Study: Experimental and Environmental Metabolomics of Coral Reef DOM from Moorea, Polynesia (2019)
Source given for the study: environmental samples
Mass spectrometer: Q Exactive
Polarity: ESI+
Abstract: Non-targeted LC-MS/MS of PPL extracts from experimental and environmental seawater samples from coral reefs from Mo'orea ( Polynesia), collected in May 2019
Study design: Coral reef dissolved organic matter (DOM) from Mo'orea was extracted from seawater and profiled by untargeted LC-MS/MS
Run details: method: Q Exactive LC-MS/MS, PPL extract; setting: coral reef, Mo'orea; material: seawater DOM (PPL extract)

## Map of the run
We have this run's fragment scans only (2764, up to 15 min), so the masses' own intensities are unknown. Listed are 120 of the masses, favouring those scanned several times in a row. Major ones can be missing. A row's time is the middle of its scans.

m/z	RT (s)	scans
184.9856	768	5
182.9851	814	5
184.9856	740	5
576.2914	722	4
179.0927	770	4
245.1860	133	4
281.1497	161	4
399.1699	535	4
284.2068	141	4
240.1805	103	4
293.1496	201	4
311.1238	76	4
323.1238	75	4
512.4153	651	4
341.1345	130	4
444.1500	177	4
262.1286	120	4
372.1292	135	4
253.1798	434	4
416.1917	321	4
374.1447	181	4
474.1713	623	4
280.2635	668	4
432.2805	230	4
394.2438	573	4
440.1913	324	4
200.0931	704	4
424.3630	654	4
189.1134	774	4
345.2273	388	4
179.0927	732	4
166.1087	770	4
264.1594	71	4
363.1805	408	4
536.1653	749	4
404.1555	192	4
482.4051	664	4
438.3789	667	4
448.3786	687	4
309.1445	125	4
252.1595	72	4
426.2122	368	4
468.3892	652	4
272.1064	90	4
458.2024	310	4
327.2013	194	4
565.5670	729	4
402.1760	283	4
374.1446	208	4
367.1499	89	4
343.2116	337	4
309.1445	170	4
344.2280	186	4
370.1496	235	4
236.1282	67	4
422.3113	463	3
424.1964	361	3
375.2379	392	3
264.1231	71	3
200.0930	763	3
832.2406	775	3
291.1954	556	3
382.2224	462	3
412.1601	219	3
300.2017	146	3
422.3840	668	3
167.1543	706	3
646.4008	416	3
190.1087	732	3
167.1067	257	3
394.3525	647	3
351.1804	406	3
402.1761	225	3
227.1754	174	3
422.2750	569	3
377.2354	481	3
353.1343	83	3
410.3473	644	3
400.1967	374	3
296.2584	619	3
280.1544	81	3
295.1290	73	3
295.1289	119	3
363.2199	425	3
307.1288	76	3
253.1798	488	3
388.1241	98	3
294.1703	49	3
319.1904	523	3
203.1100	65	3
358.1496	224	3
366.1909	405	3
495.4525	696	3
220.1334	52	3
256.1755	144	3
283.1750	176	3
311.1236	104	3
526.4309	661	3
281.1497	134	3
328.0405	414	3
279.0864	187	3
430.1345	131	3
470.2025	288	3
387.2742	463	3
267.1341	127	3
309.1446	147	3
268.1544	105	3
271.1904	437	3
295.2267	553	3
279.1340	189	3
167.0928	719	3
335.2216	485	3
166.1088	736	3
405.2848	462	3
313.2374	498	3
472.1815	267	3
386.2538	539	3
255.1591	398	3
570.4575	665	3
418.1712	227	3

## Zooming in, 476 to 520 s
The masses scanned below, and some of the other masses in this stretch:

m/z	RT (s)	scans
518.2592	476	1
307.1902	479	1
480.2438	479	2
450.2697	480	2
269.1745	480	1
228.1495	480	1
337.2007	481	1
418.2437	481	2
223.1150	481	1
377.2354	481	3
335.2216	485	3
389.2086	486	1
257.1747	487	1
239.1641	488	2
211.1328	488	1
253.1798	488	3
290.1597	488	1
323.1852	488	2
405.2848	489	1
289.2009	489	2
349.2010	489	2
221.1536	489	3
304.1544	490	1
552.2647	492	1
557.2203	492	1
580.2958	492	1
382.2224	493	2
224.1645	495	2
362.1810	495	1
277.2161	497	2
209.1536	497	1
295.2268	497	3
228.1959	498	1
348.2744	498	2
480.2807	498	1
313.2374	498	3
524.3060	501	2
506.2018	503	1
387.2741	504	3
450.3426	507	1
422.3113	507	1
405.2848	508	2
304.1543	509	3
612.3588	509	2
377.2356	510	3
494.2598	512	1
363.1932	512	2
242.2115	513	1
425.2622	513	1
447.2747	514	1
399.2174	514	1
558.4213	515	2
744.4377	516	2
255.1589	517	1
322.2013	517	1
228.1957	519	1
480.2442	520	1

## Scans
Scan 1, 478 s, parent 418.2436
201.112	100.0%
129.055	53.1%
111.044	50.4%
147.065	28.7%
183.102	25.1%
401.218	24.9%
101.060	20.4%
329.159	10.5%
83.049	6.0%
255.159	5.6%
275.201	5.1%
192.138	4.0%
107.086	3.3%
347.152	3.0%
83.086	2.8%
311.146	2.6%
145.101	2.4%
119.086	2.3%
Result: Fragment formulas: 201.112 C10H17O4+, 147.065 C6H11O4+, 129.055 C6H9O3+, 111.044 C6H7O2+. Ion formula C20H36NO8+; adduct and structure open. (p = 1.00)

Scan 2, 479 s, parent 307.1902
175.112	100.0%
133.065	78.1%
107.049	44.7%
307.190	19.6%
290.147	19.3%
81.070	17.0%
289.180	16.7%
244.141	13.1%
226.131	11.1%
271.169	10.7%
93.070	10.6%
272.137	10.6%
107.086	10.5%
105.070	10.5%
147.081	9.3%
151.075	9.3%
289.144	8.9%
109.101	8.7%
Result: Assigned product ions: 175.112 C12H15O+, 133.065 C9H9O+, 107.049 C7H7O+. Ion formula C18H27O4+; adduct and structure open. (p = 0.94)

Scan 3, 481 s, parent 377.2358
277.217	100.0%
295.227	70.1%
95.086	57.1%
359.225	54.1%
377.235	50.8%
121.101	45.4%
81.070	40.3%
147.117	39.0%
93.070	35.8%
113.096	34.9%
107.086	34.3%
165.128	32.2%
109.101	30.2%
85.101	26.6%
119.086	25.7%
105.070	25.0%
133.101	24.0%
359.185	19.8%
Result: Tentative composition C19H37O5S+. This spectrum alone may not be enough to confirm it. (p = 0.59)

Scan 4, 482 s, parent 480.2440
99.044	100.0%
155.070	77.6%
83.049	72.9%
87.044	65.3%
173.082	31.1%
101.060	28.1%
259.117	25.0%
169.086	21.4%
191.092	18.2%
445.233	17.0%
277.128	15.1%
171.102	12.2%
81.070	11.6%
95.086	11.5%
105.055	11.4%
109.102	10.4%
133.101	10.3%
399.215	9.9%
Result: Fragments: 155.070 C8H11O3+, 99.044 C5H7O2+, 83.049 C5H7O+. C21H38NO11+; most likely C21H34O11 as [M+NH4]+. No structure assigned. (p = 0.99)

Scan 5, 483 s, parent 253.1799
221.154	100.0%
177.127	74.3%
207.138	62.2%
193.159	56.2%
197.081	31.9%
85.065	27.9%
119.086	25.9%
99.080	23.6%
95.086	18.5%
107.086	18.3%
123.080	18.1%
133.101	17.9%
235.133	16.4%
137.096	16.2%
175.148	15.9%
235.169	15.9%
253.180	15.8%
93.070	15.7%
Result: Ion formula C15H25O3+; adduct and structure open. (p = 1.00)

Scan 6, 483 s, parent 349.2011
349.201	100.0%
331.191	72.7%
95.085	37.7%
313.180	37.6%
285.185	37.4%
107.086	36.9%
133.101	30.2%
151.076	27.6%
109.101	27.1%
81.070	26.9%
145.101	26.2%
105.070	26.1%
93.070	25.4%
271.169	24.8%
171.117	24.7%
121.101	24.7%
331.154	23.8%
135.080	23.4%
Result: Ion formula C20H29O5+; adduct and structure open. (p = 1.00)

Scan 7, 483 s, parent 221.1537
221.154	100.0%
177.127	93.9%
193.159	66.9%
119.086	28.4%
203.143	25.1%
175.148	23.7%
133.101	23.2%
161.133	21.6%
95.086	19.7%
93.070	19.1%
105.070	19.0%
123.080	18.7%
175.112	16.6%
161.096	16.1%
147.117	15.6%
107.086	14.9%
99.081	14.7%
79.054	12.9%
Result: Fragment formulas: 203.143 C14H19O+, 193.159 C13H21O+, 177.127 C12H17O+, 175.148 C13H19+, 133.101 C10H13+, 119.086 C9H11+. Ion formula C14H21O2+; adduct and structure open. (p = 0.99)

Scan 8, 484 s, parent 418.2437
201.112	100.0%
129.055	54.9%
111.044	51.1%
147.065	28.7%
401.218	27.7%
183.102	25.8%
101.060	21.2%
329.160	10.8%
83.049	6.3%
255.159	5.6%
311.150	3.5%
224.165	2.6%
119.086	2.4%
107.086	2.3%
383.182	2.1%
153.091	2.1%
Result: Ion formula C20H36NO8+; adduct and structure open. (p = 1.00)

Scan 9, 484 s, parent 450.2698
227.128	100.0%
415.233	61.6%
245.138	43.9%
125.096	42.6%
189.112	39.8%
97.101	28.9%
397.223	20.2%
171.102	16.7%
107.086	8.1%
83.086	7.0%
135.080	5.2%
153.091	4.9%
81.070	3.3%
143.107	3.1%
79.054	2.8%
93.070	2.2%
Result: Tentative composition C21H40NO9+.

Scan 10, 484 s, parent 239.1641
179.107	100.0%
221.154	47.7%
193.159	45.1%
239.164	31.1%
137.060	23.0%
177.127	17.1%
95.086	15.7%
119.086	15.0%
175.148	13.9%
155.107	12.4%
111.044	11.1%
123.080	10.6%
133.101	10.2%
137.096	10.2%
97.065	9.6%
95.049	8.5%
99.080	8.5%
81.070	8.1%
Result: Ion formula C14H23O3+; adduct and structure open. (p = 1.00)

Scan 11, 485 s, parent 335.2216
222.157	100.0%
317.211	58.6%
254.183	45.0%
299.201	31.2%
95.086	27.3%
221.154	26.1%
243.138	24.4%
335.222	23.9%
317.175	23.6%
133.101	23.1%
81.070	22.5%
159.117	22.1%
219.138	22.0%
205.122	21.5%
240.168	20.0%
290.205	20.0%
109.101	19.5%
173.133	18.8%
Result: Fragments: 317.211 C20H29O3+, 299.201 C20H27O2+, 95.086 C7H11+. Ion formula C20H31O4+; adduct and structure open. (p = 1.00)

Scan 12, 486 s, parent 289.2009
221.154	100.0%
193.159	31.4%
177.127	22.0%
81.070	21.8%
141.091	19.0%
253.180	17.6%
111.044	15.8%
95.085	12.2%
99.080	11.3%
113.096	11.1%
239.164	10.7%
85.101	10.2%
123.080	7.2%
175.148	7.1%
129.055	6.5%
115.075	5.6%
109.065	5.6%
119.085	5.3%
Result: Peaks explained: 253.180 C15H25O3+, 221.154 C14H21O2+, 193.159 C13H21O+, 177.127 C12H17O+, 141.091 C8H13O2+, 81.070 C6H9+. C15H29O5+; most likely C15H28O5 as [M+H]+. No structure assigned. (p = 1.00)

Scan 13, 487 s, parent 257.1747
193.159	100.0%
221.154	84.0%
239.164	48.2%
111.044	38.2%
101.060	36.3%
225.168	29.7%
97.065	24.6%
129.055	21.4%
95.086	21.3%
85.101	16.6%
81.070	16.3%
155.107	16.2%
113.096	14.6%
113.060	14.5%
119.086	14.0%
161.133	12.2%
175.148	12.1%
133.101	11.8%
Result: Ion formula C14H25O4+; adduct and structure open. (p = 1.00)

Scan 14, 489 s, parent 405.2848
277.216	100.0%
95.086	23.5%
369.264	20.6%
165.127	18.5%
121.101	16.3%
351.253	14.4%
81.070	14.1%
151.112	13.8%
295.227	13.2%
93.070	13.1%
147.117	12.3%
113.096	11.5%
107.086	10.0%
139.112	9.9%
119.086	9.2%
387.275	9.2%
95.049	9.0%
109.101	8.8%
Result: Assigned product ions: 369.264 C21H37O5+, 277.216 C18H29O2+, 165.127 C11H17O+, 95.086 C7H11+. A weak lead: MG 18:1;O3, C21H40O7, [M+H]+. (p = 0.53)

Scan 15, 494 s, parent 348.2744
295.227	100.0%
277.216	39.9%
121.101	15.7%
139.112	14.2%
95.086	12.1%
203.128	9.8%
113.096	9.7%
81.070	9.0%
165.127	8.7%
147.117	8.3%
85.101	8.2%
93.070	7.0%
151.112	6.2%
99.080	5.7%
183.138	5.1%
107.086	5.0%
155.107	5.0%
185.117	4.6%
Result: A weak lead: FA 18:1;O3, C18H34O5, [M+NH4]+. (p = 0.58)

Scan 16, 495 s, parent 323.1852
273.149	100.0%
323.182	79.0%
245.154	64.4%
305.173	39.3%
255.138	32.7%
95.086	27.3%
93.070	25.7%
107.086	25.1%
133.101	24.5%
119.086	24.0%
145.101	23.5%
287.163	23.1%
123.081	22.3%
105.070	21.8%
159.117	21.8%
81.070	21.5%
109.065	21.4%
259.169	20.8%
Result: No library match. No formula scored well. Precursor loses CH2O2 + H2O to 259.169. Small ions: 133.101 C10H13+, 119.086 C9H11+, 107.086 C8H11+, 95.086 C7H11+, 93.070 C7H9+.

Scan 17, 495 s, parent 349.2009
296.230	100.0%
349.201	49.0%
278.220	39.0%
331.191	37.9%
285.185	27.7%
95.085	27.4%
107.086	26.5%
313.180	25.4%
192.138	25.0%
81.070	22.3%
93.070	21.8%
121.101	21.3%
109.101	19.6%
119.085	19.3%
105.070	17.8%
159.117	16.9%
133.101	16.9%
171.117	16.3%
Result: C20H29O5+; most likely C20H28O5 as [M+H]+. No structure assigned. (p = 0.84)

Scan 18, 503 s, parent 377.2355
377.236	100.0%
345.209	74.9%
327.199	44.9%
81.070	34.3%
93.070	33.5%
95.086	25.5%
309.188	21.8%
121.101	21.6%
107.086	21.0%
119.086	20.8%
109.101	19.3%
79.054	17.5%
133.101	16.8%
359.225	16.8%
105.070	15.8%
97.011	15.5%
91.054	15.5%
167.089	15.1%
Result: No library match. Tentative formulas, best first: C19H37O5S+, score 0.68. The first would be C19H36O5S as [M+H]+. Precursor loses H2O to 359.225, CH4O to 345.209. Small ions: 121.101 C9H13+, 107.086 C8H11+, 95.086 C7H11+, 93.070 C7H9+, 81.070 C6H9+.

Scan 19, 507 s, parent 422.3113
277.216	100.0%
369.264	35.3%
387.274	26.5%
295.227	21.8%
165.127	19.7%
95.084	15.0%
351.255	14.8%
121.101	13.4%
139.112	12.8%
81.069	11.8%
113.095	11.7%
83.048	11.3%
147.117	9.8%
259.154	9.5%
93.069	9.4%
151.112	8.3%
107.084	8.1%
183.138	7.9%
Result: C21H44NO7+; most likely C21H40O7 as [M+NH4]+. No structure assigned. (p = 0.98) Likely class: Fatty Acyls.

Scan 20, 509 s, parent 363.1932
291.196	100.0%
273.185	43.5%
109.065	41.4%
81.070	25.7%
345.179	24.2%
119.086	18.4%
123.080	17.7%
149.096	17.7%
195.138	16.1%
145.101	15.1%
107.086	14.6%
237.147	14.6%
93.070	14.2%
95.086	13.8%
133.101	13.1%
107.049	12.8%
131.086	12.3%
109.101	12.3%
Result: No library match. Tentative formulas, best first: C22H28NaO3+, score 0.18; C19H32KO4+, score 0.09. Small ions: 149.096 C10H13O+, 123.080 C8H11O+, 119.086 C9H11+, 109.065 C7H9O+, 81.070 C6H9+.

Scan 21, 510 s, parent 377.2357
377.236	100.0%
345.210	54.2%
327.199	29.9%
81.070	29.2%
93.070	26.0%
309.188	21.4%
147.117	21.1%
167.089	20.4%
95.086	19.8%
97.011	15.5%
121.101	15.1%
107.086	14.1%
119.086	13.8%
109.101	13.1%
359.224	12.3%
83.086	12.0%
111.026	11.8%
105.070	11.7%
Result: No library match. Tentative formulas, best first: C19H37O5S+, score 0.67. The first would be C19H36O5S as [M+H]+. Under C19H37O5S+: peaks explained: 345.210 C18H33O4S+, 327.199 C18H31O3S+, 309.188 C18H29O2S+, 147.117 C11H15+, 93.070 C7H9+, 81.070 C6H9+. Precursor loses H2O to 359.224, CH4O to 345.210.

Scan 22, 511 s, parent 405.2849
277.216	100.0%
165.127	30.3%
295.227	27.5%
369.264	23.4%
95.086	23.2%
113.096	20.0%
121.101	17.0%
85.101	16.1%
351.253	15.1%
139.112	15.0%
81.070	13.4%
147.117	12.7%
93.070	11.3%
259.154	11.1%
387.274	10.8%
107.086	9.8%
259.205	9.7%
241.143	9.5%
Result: Appears at about the same time as scan 19, and together they fit one molecule, C21H40O7, as [M+NH4]+ there and [M+H]+ here. Peaks explained: 277.216 C18H29O2+, 165.127 C11H17O+. A weak lead: MG 18:1;O3, C21H40O7, [M+H]+. (p = 0.54)

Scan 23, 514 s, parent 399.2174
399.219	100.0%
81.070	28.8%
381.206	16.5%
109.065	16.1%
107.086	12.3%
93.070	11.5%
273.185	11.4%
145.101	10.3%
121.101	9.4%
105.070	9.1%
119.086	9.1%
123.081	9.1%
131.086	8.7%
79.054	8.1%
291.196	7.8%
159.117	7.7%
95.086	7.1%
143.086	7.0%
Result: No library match. Tentative formulas, best first: C24H31O5+, score 0.89. Precursor loses H2O to 381.206. Small ions: 145.101 C11H13+, 109.065 C7H9O+, 107.086 C8H11+, 93.070 C7H9+, 81.070 C6H9+.

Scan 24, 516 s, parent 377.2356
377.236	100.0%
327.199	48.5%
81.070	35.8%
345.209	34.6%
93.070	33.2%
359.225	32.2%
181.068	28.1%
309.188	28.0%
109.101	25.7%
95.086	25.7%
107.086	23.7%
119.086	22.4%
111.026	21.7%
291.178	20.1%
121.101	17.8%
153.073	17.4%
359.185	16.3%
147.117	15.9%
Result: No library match. Tentative formulas, best first: C19H37O5S+, score 0.72. The first would be C19H36O5S as [M+H]+. Precursor loses H2O to 359.225, CH4O to 345.209. Small ions: 109.101 C8H13+, 107.086 C8H11+, 95.086 C7H11+, 93.070 C7H9+, 81.070 C6H9+.

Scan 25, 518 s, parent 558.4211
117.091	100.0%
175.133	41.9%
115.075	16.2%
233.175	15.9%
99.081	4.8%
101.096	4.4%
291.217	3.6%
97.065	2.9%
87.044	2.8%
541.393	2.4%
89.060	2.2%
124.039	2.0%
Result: [M+NH4]+ of C27H56O10; best candidate, uncertain: PPG (9), CC(O)COC(C)COC(C)COC(C)COC(C)COC(C)COC(C)COC(C)COC(C)CO. (p = 0.67). Likely class: Organooxygen compounds.
Structure candidates for C27H56O10 [M+NH4]+, most likely first: PPG (9), CC(O)COC(C)COC(C)COC(C)COC(C)COC(C)COC(C)COC(C)COC(C)CO (0.67); something else (0.33)

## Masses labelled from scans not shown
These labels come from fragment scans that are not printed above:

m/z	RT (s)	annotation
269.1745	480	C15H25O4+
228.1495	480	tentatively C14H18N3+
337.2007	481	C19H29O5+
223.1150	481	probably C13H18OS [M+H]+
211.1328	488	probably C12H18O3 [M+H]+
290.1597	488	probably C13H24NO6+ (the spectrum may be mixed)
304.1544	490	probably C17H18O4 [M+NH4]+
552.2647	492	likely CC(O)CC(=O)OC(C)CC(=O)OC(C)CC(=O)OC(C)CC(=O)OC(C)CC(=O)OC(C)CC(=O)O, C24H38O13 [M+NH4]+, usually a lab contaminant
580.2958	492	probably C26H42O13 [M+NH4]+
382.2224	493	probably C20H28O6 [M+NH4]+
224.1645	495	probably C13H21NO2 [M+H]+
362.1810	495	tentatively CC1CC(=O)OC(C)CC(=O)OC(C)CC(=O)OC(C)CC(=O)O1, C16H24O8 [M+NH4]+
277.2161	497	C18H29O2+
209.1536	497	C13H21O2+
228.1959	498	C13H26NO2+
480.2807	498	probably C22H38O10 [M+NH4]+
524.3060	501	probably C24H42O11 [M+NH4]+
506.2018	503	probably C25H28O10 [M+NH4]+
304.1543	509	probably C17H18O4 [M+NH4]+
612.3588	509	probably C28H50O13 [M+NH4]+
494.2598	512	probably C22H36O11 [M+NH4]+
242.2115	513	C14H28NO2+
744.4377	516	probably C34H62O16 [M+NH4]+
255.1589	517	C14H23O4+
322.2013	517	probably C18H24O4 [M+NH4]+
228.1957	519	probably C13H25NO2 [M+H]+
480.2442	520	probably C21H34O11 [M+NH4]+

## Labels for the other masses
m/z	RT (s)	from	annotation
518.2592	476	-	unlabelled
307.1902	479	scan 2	C18H27O4+
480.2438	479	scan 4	probably C21H34O11 [M+NH4]+
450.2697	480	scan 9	tentatively C21H40NO9+
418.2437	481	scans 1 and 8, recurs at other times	C20H36NO8+ (perhaps background, or a peak's tail)
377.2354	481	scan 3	tentatively C19H37O5S+
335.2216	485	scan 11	C20H31O4+
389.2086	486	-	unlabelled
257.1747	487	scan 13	C14H25O4+
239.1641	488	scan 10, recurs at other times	C14H23O3+ (perhaps background, or a peak's tail)
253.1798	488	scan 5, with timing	probably [M+H-2H2O]+ of the molecule that gives 289.2009 (C15H28O5)
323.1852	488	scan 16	unlabelled
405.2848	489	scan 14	tentatively MG 18:1;O3, C21H40O7 [M+H]+
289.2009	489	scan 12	probably C15H28O5 [M+H]+
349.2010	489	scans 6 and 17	probably C20H28O5 [M+H]+
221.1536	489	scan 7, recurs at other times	C14H21O2+ (perhaps background, or a peak's tail)
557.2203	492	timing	probably [M+Na]+ of the molecule that gives 552.2647 (C24H38O13), usually a lab contaminant
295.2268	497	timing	probably [M+H-2H2O]+ of the molecule that gives 348.2744 (tentatively FA 18:1;O3)
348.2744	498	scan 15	tentatively FA 18:1;O3, C18H34O5 [M+NH4]+
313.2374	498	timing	probably [M+H-H2O]+ of the molecule that gives 348.2744 (tentatively FA 18:1;O3)
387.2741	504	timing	probably [M+H-H2O]+ of the molecule that gives 405.2848 (tentatively MG 18:1;O3)
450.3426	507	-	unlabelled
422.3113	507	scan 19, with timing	probably [M+NH4]+ of the molecule that gives 405.2848 (tentatively MG 18:1;O3)
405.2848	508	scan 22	tentatively MG 18:1;O3, C21H40O7 [M+H]+
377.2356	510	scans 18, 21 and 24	unlabelled
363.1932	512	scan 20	unlabelled
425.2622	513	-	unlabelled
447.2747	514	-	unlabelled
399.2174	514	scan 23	unlabelled
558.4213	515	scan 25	tentatively PPG (9), C27H56O10 [M+NH4]+, usually a lab contaminant

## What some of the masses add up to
- At 489 s, 2 masses probably come from one molecule, C15H28O5: 289.2009 [M+H]+ and 253.1798 [M+H-2H2O]+.
- At 492 s, 2 masses probably come from one molecule, likely CC(O)CC(=O)OC(C)CC(=O)OC(C)CC(=O)OC(C)CC(=O)OC(C)CC(=O)OC(C)CC(=O)O (C24H38O13), usually a lab contaminant: 552.2647 [M+NH4]+ and 557.2203 [M+Na]+.
- At 498 s, 3 masses probably come from one molecule, tentatively FA 18:1;O3 (C18H34O5): 348.2744 [M+NH4]+, 313.2374 [M+H-H2O]+ and 295.2268 [M+H-2H2O]+.
- At 508 s, 3 masses probably come from one molecule, tentatively MG 18:1;O3 (C21H40O7): 405.2848 [M+H]+, 422.3113 [M+NH4]+ and 387.2741 [M+H-H2O]+.